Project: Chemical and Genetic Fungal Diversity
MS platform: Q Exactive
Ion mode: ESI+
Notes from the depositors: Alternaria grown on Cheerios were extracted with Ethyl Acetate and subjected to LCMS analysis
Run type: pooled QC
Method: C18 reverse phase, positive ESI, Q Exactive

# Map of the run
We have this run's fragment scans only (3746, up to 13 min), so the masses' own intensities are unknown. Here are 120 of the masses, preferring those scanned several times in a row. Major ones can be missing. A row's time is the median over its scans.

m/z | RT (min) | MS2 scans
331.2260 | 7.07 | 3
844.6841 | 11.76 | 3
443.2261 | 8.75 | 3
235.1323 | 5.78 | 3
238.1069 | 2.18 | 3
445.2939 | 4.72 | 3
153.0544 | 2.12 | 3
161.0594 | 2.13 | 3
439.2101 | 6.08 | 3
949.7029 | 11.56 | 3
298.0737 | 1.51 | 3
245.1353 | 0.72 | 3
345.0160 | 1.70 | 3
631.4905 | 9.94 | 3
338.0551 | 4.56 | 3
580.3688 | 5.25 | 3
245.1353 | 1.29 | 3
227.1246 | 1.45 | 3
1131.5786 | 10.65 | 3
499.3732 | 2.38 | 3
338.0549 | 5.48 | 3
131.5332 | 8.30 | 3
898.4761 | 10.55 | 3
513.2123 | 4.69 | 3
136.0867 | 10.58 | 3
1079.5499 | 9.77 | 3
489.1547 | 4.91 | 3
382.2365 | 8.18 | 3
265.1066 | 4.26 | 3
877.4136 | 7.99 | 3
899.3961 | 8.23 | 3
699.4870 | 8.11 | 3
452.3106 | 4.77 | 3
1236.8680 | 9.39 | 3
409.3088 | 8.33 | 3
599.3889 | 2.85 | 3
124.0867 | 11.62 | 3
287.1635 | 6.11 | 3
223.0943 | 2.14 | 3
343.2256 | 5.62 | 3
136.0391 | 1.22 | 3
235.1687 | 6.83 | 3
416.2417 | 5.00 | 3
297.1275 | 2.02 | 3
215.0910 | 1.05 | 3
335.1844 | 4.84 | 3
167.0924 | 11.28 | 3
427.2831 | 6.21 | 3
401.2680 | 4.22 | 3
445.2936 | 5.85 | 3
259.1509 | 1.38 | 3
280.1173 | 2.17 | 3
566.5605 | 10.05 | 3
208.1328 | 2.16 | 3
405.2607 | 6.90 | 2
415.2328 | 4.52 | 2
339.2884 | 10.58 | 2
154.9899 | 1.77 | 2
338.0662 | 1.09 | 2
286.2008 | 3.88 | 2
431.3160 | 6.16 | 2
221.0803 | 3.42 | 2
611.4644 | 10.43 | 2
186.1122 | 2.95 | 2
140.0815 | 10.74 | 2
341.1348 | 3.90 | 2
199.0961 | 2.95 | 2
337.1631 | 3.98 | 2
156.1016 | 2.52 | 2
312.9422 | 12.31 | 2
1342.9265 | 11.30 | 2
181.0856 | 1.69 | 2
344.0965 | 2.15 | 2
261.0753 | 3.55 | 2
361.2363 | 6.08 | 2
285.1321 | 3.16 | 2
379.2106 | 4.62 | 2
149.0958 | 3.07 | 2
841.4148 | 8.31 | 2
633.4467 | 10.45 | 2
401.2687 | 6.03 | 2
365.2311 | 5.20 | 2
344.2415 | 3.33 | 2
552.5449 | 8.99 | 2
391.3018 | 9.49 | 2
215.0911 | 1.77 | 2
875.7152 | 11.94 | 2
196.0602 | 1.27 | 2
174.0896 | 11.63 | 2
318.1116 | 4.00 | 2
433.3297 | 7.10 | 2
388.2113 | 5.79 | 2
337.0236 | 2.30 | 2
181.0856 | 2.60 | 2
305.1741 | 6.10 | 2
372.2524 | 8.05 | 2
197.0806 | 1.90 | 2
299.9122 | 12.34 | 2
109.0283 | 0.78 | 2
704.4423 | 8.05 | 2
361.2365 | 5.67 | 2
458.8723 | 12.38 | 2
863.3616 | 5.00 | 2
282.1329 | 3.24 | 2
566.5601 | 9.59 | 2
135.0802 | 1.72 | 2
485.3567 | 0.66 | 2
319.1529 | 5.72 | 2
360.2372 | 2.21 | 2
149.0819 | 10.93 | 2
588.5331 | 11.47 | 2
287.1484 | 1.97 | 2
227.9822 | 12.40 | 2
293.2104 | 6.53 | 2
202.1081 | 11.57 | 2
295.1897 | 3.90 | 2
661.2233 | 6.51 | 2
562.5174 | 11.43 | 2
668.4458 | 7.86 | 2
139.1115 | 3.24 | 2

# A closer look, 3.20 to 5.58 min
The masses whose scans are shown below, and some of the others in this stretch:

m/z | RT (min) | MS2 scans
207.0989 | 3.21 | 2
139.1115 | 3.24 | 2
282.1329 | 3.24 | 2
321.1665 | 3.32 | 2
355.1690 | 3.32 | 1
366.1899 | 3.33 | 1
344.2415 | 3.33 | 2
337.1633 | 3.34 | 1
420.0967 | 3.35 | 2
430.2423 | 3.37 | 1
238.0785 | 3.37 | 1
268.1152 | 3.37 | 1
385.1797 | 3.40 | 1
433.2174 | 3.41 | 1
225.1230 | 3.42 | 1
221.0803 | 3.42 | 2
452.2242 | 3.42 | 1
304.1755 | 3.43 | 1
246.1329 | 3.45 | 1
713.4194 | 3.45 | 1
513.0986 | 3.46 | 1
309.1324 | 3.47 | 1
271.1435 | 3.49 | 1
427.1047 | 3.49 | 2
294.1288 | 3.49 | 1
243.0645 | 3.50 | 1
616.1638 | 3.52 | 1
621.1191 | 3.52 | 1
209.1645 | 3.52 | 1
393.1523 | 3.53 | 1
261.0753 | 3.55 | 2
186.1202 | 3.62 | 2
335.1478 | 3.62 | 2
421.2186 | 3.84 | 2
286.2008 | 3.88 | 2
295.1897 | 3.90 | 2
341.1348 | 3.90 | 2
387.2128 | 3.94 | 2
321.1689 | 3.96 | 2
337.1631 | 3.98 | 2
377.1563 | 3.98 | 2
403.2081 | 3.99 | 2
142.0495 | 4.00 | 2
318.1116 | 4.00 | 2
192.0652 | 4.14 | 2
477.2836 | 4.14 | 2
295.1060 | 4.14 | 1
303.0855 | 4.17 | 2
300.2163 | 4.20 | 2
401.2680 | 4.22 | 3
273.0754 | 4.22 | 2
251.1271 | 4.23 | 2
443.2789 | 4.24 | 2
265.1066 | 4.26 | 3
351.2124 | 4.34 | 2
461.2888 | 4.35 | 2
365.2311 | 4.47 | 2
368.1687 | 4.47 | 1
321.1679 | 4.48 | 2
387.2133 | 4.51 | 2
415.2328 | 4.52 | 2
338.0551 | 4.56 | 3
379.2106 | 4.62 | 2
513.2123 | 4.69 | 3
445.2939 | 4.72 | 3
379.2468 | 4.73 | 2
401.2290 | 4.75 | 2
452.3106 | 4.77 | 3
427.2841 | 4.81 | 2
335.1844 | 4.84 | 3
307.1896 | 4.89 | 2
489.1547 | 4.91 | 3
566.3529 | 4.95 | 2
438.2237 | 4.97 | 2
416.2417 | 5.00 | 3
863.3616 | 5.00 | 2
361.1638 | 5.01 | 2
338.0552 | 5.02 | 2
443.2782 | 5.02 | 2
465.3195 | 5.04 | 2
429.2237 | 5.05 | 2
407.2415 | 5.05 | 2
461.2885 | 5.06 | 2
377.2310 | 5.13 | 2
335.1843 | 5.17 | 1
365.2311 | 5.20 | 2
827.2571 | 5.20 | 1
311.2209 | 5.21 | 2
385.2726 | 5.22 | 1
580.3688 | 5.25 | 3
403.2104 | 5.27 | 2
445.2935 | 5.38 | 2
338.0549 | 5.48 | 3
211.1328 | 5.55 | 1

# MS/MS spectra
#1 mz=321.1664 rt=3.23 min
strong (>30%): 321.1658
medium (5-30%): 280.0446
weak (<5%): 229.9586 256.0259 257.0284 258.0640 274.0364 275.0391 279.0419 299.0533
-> Best ion formula, uncertain: C16H26NaO5+. This scan alone may not settle the call.

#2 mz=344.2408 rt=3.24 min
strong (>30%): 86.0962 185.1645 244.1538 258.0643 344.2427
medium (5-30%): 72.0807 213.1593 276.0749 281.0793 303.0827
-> Best ion formula, uncertain: C18H34NO5+. This scan alone may not settle the call. Some main peaks are unassigned, so the spectrum may be mixed.

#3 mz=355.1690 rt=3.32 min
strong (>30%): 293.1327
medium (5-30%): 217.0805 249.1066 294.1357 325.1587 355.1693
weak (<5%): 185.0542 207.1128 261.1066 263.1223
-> Best ion formula, uncertain: C12H24N6NaO5+.
Chance of each structure for C12H24N6O5 [M+Na]+: COCN(COC)c1nc(NCO)nc(N(COC)COC)n1 0.20 | COCNc1nc(N(CO)COC)nc(N(COC)COC)n1 0.15 | none of these 0.65
Annotated peaks: 249.1066 C8H14N6NaO2+ loss of C4H10O3 | 263.1223 C9H16N6NaO2+ loss of C3H8O3 | 293.1327 C10H18N6NaO3+ loss of C2H6O2 | 325.1587 C11H22N6NaO4+ loss of CH2O | 355.1693 precursor

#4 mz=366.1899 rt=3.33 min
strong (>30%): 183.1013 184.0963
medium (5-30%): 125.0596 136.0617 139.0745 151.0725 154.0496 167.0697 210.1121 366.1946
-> Best ion formula, uncertain: C19H28NO6+. This scan alone may not settle the call.
Annotated peaks: 125.0596 C7H9O2+ | 139.0745 C8H11O2+ | 154.0496 C7H8NO3+ | 167.0697 C9H11O3+ loss of C10H17NO3 | 183.1013 C10H15O3+ loss of C9H13NO3 | 184.0963 C9H14NO3+ loss of C10H14O3 | 210.1121 C11H16NO3+ loss of C8H12O3 | 366.1946 precursor

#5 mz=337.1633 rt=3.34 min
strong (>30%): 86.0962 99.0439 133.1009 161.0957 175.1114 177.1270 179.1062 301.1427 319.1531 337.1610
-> Losses from the precursor: H2O to 319.1531, 2 H2O to 301.1427, C6H10O5 to 175.1114. Low-mass fragments fit 133.1009 C10H13+, 99.0439 C5H7O2+, 86.0962 C5H12N+. Commonly read as 86.0962 (leucine or isoleucine immonium), though other structures fit. No confident formula. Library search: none.

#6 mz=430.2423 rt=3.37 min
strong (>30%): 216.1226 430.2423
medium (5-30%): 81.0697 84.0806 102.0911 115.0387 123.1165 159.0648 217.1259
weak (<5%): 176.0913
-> [M+H]+ of C21H35NO8, probably COC(=O)CCC(=O)OCCN1C(C)(C)CC(OC(=O)CCC(=O)OC)CC1(C)C. Likely class: Carboxylic acids and derivatives.
Chance of each structure for C21H35NO8 [M+H]+: COC(=O)CCC(=O)OCCN1C(C)(C)CC(OC(=O)CCC(=O)OC)CC1(C)C 0.78 | none of these 0.22
Annotated peaks: 81.0697 C6H9+ | 84.0806 C5H10N+ tetrahydropyridinium (piperidine type) | 102.0911 C5H12NO+ | 115.0387 C5H7O3+ | 123.1165 C9H15+ | 159.0648 C7H11O4+ | 176.0913 C7H14NO4+ | 216.1226 C10H18NO4+ | 430.2423 precursor

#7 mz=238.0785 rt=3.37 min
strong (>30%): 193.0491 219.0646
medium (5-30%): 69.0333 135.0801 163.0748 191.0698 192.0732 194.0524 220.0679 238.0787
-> Tentatively Radicinin, CC=Cc1cc2c(c(=O)o1)C(=O)C(O)C(C)O2 (C12H12O5, [M+H]+). What was isolated is the M+1 isotope of that ion.

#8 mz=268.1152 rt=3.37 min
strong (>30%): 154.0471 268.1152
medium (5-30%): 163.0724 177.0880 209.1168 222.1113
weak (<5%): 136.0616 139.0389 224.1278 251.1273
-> Low-mass fragments fit 136.0616 C5H6N5+. Formula candidates: C11H19NNaO5+, score 0.13; C11H17F3NO3+, score 0.09. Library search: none.

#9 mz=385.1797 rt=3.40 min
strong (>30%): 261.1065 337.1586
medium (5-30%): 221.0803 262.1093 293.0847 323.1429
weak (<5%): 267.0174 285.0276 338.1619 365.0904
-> Best ion formula, uncertain: C13H26N6NaO6+.
Chance of each structure for C13H26N6O6 [M+Na]+: COCN(COC)c1nc(N(CO)CO)nc(N(COC)COC)n1 0.32 | COCN(CO)c1nc(N(CO)COC)nc(N(COC)COC)n1 0.12 | none of these 0.56
Annotated peaks: 323.1429 C11H20N6NaO4+ loss of C2H6O2 | 337.1586 C12H22N6NaO4+ loss of CH4O2

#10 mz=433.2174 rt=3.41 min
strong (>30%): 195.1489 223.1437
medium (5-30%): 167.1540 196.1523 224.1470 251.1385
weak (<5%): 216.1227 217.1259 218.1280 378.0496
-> Low-mass fragments fit 167.1540 C10H19N2+. Formula candidates: C20H37N2O4S2+, score 0.22. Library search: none.

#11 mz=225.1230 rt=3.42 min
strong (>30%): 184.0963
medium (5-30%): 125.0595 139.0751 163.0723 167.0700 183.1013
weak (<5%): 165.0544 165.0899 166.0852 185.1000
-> Best ion formula, uncertain: C11H17N2O3+.
Annotated peaks: 125.0595 C7H9O2+ loss of C4H8N2O | 139.0751 C8H11O2+ loss of C3H6N2O | 167.0700 C9H11O3+ loss of C2H6N2 | 183.1013 C10H15O3+ loss of CH2N2 | 184.0963 C9H14NO3+ loss of C2H3N

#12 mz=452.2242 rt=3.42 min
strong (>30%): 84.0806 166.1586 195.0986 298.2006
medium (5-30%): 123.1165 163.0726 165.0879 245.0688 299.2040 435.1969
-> Appears at about the same time as scan 6, and the two masses fit one molecule, C21H35NO8, as [M+H]+ there and [M+Na]+ here. The ion is then C21H35NNaO8+.
Chance of each structure for C21H35NO8 [M+Na]+: COC(=O)CCC(=O)OCCN1C(C)(C)CC(OC(=O)CCC(=O)OC)CC1(C)C 0.52 | none of these 0.48
Annotated peaks: 84.0806 C5H10N+ | 123.1165 C9H15+ | 163.0726 C8H12NaO2+ | 165.0879 C8H14NaO2+ | 166.1586 C11H20N+ | 195.0986 C9H16NaO3+ | 298.2006 C16H28NO4+ loss of C5H7NaO4 | 435.1969 C21H32NaO8+ loss of NH3

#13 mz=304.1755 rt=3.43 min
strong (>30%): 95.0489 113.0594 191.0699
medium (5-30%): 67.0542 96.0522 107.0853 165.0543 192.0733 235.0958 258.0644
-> Ion formula C14H26NO6+; adduct and structure open. This scan alone may not settle the call.
Annotated peaks: 67.0542 C5H7+ | 95.0489 C6H7O+ | 107.0853 C8H11+ loss of C6H15NO6 | 113.0594 C6H9O2+ loss of C8H17NO4 | 165.0543 C9H9O3+ | 191.0699 C11H11O3+

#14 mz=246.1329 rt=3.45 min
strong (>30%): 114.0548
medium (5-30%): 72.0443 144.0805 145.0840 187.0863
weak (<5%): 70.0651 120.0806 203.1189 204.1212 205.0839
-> C11H20NO5+; most likely C11H19NO5 as [M+H]+. No structure assigned. Likely class: Carboxylic acids and derivatives.
Annotated peaks: 72.0443 C3H6NO+ loss of C8H14O4 | 114.0548 C5H8NO2+ loss of C6H12O3 | 144.0805 C10H10N+

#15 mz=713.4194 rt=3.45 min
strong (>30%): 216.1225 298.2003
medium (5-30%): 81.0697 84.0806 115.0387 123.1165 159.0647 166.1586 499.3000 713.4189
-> Best ion formula, uncertain: C36H61N2O12+.
Annotated peaks: 81.0697 C6H9+ | 84.0806 C5H10N+ | 115.0387 C5H7O3+ | 123.1165 C9H15+ | 159.0647 C7H11O4+ | 166.1586 C11H20N+ | 216.1225 C10H18NO4+ | 298.2003 C16H28NO4+ | 499.3000 C25H43N2O8+ | 713.4189 precursor

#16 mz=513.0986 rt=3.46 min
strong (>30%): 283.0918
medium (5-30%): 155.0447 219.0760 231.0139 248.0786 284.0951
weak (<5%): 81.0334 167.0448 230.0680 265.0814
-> C21H25N2O9S2+; most likely C21H24N2O9S2 as [M+H]+. No structure assigned.
Chance of each structure for C21H24N2O9S2 [M+H]+: Pretrichodermamide F, COc1ccc(C2SSC34CC5(O)C(O)C=CC(O)C5ON3C(=O)C2N(C)C4=O)c(O)c1OC 0.21 | none of these 0.79
Annotated peaks: 155.0447 C6H7N2O3+ | 167.0448 C7H7N2O3+ | 219.0760 C11H11N2O3+ | 248.0786 C12H12N2O4+•

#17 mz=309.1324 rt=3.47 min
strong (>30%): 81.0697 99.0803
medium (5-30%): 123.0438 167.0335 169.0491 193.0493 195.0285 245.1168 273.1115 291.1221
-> Tentatively 11-Hydroxycurvularin, CC1CCCC(O)CC(=O)c2c(O)cc(O)cc2CC(=O)O1 (C16H20O6, [M+H]+).
Chance of each structure for C16H20O6 [M+H]+: 11-Hydroxycurvularin, CC1CCCC(O)CC(=O)c2c(O)cc(O)cc2CC(=O)O1 0.66 | Curvulone C, CC1CCCC(CC(=O)c2c(O)cc(O)cc2CC(=O)O)O1 0.09 | Sumalactone D, CC(O)C1CCCCC(=O)c2c(O)cc(O)cc2CC(=O)O1 0.04 | none of these 0.21
Annotated peaks: 81.0697 C6H9+ | 99.0803 C6H11O+ | 123.0438 C7H7O2+ loss of C9H14O4 | 167.0335 C8H7O4+ loss of C8H14O2 | 169.0491 C8H9O4+ loss of C8H12O2 | 193.0493 C10H9O4+ loss of C6H12O2 | 195.0285 C9H7O5+ loss of C7H14O | 245.1168 C15H17O3+ loss of CH2O2 + H2O | 273.1115 C16H17O4+ loss of 2 H2O | 291.1221 C16H19O5+ loss of H2O

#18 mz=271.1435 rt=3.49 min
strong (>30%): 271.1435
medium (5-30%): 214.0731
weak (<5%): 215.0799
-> [M+H]+ of C16H18N2O2, probably Quinolactacin A, CCC(C)C1N=C(O)c2c1n(C)c1ccccc1c2=O. Likely class: Quinolines and derivatives.
Chance of each structure for C16H18N2O2 [M+H]+: Quinolactacin A, CCC(C)C1N=C(O)c2c1n(C)c1ccccc1c2=O 0.89 | Quinolactacin E, CC(C)CC1NC(=O)c2c1n(C)c1ccccc1c2=O 0.03 | none of these 0.08
Annotated peaks: 214.0731 C12H10N2O2+• | 271.1435 precursor

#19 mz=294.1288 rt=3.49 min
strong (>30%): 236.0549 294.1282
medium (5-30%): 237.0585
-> Tentatively Quinolactacin A, CCC(C)C1N=C(O)c2c1n(C)c1ccccc1c2=O (C16H18N2O2, [M+Na]+). What was isolated is the M+1 isotope of that ion.

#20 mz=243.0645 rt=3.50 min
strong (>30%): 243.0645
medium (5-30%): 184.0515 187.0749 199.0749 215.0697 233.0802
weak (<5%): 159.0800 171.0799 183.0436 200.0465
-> C14H11O4+; most likely C14H10O4 as [M+H]+. No structure assigned.
Annotated peaks: 159.0800 C11H11O+ loss of C3O3 | 171.0799 C12H11O+ loss of C2O3 | 183.0436 C12H7O2+ loss of C2H4O2 | 184.0515 C12H8O2+• | 187.0749 C12H11O2+ loss of C2O2 | 199.0749 C13H11O2+ loss of CO2 | 215.0697 C13H11O3+ loss of CO | 243.0645 precursor

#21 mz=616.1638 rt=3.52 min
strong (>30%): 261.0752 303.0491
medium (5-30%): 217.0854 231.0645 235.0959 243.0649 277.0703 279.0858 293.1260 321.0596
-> C29H30NO14+; most likely C29H26O14 as [M+NH4]+. No structure assigned. This scan alone may not settle the call.
Annotated peaks: 217.0854 C13H13O3+ | 231.0645 C13H11O4+ | 235.0959 C13H15O4+ | 243.0649 C14H11O4+ | 261.0752 C14H13O5+ | 277.0703 C14H13O6+ | 279.0858 C14H15O6+ | 303.0491 C15H11O7+ | 321.0596 C15H13O8+

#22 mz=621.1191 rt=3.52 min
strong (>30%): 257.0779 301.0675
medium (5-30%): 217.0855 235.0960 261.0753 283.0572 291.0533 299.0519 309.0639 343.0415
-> Comes out with scan 21, and together they fit one molecule, C29H26O14, as [M+NH4]+ there and [M+Na]+ here. That would make the ion C29H26NaO14+.
Annotated peaks: 217.0855 C13H13O3+ | 235.0960 C13H15O4+ | 257.0779 C13H14NaO4+ | 261.0753 C14H13O5+ | 283.0572 C14H12NaO5+ | 299.0519 C14H12NaO6+ | 301.0675 C14H14NaO6+ | 343.0415 C15H12NaO8+

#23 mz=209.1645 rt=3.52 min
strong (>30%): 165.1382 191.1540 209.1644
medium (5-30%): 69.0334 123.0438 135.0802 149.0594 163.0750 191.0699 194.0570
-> Best ion formula, uncertain: C12H21N2O+.
Annotated peaks: 69.0334 C4H5O+ loss of C8H16N2 | 135.0802 C9H11O+ loss of C3H10N2 | 165.1382 C10H17N2+ loss of C2H4O | 191.1540 C12H19N2+ loss of H2O | 209.1644 precursor

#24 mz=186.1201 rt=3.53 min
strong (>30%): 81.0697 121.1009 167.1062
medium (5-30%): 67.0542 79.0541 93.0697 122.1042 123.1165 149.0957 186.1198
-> C10H17O3+; most likely C10H16O3 as [M+H]+. No structure assigned. What was isolated is the M+1 isotope of that ion.

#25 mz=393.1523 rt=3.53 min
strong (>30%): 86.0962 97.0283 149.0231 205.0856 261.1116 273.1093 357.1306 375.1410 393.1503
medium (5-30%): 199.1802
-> Losses from the precursor: H2O to 375.1410, 2 H2O to 357.1306, C5H8O4 to 261.1116. Low-mass fragments fit 97.0283 C5H5O2+, 86.0962 C5H12N+. Commonly read as 86.0962 (leucine or isoleucine immonium), though other structures fit. Formula candidates: C14H26N4O7P+, score 0.25; C19H22N4NaO4+, score 0.13. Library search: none.

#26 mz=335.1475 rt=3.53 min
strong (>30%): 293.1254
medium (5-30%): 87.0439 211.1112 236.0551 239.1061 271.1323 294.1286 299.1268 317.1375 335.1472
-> Ion formula C18H23O6+; adduct and structure open. This scan alone may not settle the call. Some main peaks are unassigned, so the spectrum may be mixed.

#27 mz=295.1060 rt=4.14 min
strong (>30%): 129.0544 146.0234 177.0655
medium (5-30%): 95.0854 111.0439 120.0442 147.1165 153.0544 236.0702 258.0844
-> Tentatively cyclopenin, CN1C(=O)c2ccccc2N=C(O)C12OC2c1ccccc1 (C17H14N2O3, [M+H]+).
Chance of each structure for C17H14N2O3 [M+H]+: cyclopenin, CN1C(=O)c2ccccc2N=C(O)C12OC2c1ccccc1 0.61 | none of these 0.39
Annotated peaks: 111.0439 C6H7O2+ loss of C11H8N2O | 120.0442 C7H6NO+ loss of C10H9NO2 | 129.0544 C6H9O3+ loss of C11H6N2 | 153.0544 C8H9O3+ loss of C9H6N2 | 177.0655 C9H9N2O2+ loss of C8H6O | 236.0702 C15H10NO2+ loss of C2H5NO

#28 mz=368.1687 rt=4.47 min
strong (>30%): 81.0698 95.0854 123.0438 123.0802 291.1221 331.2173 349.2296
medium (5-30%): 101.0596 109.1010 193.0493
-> C18H26NO7+; most likely C18H22O7 as [M+NH4]+. No structure assigned. This scan alone may not settle the call.
Chance of each structure for C18H22O7 [M+NH4]+: CC(=O)OC1CCCC(C)OC(=O)Cc2cc(O)cc(O)c2C(=O)C1 (in silico) 0.12 | Alterchromanone A, CC(=O)OC(C)CCCC1CC(=O)c2c(CC(=O)O)cc(O)cc2O1 0.05 | none of these 0.83
Annotated peaks: 81.0698 C6H9+ | 95.0854 C7H11+ | 101.0596 C5H9O2+ | 109.1010 C8H13+ | 123.0438 C7H7O2+ | 123.0802 C8H11O+ | 193.0493 C10H9O4+ loss of C8H17NO3 | 291.1221 C16H19O5+ loss of C2H7NO2

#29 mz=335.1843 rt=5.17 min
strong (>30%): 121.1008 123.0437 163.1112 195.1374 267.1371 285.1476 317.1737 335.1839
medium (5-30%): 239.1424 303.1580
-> Ion formula C19H27O5+; adduct and structure open.
Annotated peaks: 121.1008 C9H13+ | 123.0437 C7H7O2+ | 163.1112 C11H15O+ loss of C8H12O4 | 195.1374 C12H19O2+ loss of C7H8O3 | 239.1424 C17H19O+ | 267.1371 C18H19O2+ | 285.1476 C18H21O3+ | 303.1580 C18H23O4+ loss of CH4O | 317.1737 C19H25O4+ loss of H2O | 335.1839 precursor

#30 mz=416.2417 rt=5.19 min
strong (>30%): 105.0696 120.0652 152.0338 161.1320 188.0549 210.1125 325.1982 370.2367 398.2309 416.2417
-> C24H34NO5+; most likely C24H33NO5 as [M+H]+. No structure assigned.
Annotated peaks: 105.0696 C8H9+ | 120.0652 C4H10NO3+ | 152.0338 C7H6NO3+ | 161.1320 C12H17+ | 188.0549 C7H10NO5+ | 210.1125 C11H16NO3+ | 370.2367 C23H32NO3+ loss of CH2O2 | 398.2309 C24H32NO4+ loss of H2O | 416.2417 precursor

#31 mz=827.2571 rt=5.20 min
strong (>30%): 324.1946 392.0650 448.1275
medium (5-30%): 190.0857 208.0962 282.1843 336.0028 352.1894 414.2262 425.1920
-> No confident formula. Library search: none.

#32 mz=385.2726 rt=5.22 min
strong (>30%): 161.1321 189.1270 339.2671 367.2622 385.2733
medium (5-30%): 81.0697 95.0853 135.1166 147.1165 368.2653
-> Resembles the [M+H-H2O]+ spectrum of Methyl Deoxycholate (COC(=O)CCC(C)C1CCC2C3CCC4CC(O)CCC4(C)C3CC(O)C12C, m/z 389.3050); the precursor differs by -H4. 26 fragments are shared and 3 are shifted. Ion formula C25H37O3+. The link is tentative.
Annotated peaks: 81.0697 C6H9+ | 95.0853 C7H11+ | 135.1166 C10H15+ | 147.1165 C11H15+ | 161.1321 C12H17+ | 339.2671 C24H35O+ loss of CH2O2 | 367.2622 C25H35O2+ loss of H2O | 385.2733 precursor

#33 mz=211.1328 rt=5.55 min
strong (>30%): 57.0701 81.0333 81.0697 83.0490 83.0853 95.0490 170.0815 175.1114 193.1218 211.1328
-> Losses from the precursor: H2O to 193.1218, 2 H2O to 175.1114. Low-mass fragments fit 95.0490 C6H7O+, 83.0853 C6H11+, 83.0490 C5H7O+, 81.0697 C6H9+, 81.0333 C5H5O+, 57.0701 C4H9+. No confident formula. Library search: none.

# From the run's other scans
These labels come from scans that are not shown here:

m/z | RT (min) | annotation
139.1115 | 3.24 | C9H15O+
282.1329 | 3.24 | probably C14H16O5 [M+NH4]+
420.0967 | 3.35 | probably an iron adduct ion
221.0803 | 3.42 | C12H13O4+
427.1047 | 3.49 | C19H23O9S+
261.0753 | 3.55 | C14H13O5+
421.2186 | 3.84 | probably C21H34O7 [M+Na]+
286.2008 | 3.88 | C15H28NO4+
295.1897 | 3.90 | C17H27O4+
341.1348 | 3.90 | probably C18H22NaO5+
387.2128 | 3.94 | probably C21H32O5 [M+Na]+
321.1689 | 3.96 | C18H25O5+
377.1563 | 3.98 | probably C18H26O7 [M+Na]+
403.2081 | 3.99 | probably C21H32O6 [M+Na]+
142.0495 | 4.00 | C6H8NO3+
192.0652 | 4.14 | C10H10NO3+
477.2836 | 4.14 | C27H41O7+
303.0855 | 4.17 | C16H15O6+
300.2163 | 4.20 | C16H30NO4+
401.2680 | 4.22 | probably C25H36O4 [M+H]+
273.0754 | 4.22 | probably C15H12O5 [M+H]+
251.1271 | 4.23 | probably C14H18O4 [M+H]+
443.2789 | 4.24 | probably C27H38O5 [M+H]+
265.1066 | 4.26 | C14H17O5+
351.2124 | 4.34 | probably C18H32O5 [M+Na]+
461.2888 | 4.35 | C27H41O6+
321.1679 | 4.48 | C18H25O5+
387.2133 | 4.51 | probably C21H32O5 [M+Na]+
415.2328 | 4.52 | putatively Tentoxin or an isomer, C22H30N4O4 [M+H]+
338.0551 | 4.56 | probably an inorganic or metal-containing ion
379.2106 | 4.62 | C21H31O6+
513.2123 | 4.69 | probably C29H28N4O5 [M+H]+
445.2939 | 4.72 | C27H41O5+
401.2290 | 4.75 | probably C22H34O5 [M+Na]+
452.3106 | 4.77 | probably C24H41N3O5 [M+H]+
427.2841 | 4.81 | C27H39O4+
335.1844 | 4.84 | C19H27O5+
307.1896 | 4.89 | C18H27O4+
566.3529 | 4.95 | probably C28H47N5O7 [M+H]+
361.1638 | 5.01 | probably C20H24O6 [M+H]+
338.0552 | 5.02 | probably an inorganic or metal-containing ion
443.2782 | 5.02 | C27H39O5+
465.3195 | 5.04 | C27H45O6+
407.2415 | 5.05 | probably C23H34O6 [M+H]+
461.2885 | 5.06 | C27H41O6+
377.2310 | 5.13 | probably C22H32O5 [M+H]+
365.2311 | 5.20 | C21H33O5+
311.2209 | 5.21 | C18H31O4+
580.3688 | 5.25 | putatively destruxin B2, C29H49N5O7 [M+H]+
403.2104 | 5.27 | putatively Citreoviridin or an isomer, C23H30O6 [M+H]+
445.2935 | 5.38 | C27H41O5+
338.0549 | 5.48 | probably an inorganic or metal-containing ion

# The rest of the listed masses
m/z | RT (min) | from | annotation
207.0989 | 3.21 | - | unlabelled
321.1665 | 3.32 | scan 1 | tentatively C16H26NaO5+
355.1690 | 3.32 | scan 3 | tentatively C12H24N6NaO5+
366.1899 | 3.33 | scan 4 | tentatively C19H28NO6+
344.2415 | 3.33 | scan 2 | tentatively C18H34NO5+ (the spectrum may be mixed)
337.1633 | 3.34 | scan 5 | unlabelled
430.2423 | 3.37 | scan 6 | likely COC(=O)CCC(=O)OCCN1C(C)(C)CC(OC(=O)CCC(=O)OC)CC1(C)C, C21H35NO8 [M+H]+, usually a lab contaminant
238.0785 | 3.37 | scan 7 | perhaps an isotope peak of C12H13O5+
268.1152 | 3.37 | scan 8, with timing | probably [M+Na]+ of the molecule that gives 246.1329 (C11H19NO5)
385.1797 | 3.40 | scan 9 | tentatively C13H26N6NaO6+
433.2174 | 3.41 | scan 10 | unlabelled
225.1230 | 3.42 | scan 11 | tentatively C11H17N2O3+
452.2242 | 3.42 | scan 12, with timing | probably [M+Na]+ of the molecule that gives 430.2423 (C21H35NO8), usually a lab contaminant
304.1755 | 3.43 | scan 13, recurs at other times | probably C14H26NO6+ (perhaps background, or a peak's tail)
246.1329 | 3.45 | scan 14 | probably C11H19NO5 [M+H]+
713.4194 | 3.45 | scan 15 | tentatively C36H61N2O12+
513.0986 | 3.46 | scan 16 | probably C21H24N2O9S2 [M+H]+
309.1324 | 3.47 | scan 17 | tentatively 11-Hydroxycurvularin, C16H20O6 [M+H]+
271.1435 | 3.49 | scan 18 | likely Quinolactacin A, C16H18N2O2 [M+H]+
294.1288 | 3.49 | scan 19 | perhaps an isotope peak of C16H18N2NaO2+
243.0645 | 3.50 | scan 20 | probably C14H10O4 [M+H]+
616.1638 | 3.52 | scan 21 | probably C29H26O14 [M+NH4]+
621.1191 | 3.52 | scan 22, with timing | probably [M+Na]+ of the molecule that gives 616.1638 (C29H26O14)
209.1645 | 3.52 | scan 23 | tentatively C12H21N2O+
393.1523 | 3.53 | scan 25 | unlabelled
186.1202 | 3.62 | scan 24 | perhaps an isotope peak of C10H17O3+
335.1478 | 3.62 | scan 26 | probably C18H23O6+ (the spectrum may be mixed)
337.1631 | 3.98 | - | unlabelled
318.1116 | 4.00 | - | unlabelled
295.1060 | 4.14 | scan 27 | tentatively cyclopenin, C17H14N2O3 [M+H]+
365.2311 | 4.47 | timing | probably [M+H]+ of the molecule that gives 387.2133 (C21H32O5)
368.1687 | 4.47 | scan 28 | probably C18H22O7 [M+NH4]+
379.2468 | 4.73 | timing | probably [M+H]+ of the molecule that gives 401.2290 (C22H34O5)
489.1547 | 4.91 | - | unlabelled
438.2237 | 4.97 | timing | probably [M+Na]+ of the molecule that gives 416.2417 (C24H33NO5)
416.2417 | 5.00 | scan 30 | probably C24H33NO5 [M+H]+
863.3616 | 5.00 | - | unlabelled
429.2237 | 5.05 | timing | probably [M+Na]+ of the molecule that gives 407.2415 (C23H34O6)
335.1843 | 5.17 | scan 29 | C19H27O5+
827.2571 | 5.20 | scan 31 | unlabelled
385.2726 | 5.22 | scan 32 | C25H37O3+
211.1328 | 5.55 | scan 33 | unlabelled

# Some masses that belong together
- At 3.37 min, 2 masses probably come from one molecule, likely COC(=O)CCC(=O)OCCN1C(C)(C)CC(OC(=O)CCC(=O)OC)CC1(C)C (C21H35NO8), usually a lab contaminant: 430.2423 [M+H]+ and 452.2242 [M+Na]+.
- At 3.45 min, 2 masses probably come from one molecule, C11H19NO5: 246.1329 [M+H]+ and 268.1152 [M+Na]+.
- At 3.52 min, 2 masses probably come from one molecule, C29H26O14: 616.1638 [M+NH4]+ and 621.1191 [M+Na]+.
- At 4.51 min, 2 masses probably come from one molecule, C21H32O5: 387.2133 [M+Na]+ and 365.2311 [M+H]+.
- At 4.75 min, 2 masses probably come from one molecule, C22H34O5: 401.2290 [M+Na]+ and 379.2468 [M+H]+.
- At 5.00 min, 2 masses probably come from one molecule, C24H33NO5: 416.2417 [M+H]+ and 438.2237 [M+Na]+.
- At 5.05 min, 2 masses probably come from one molecule, C23H34O6: 407.2415 [M+H]+ and 429.2237 [M+Na]+.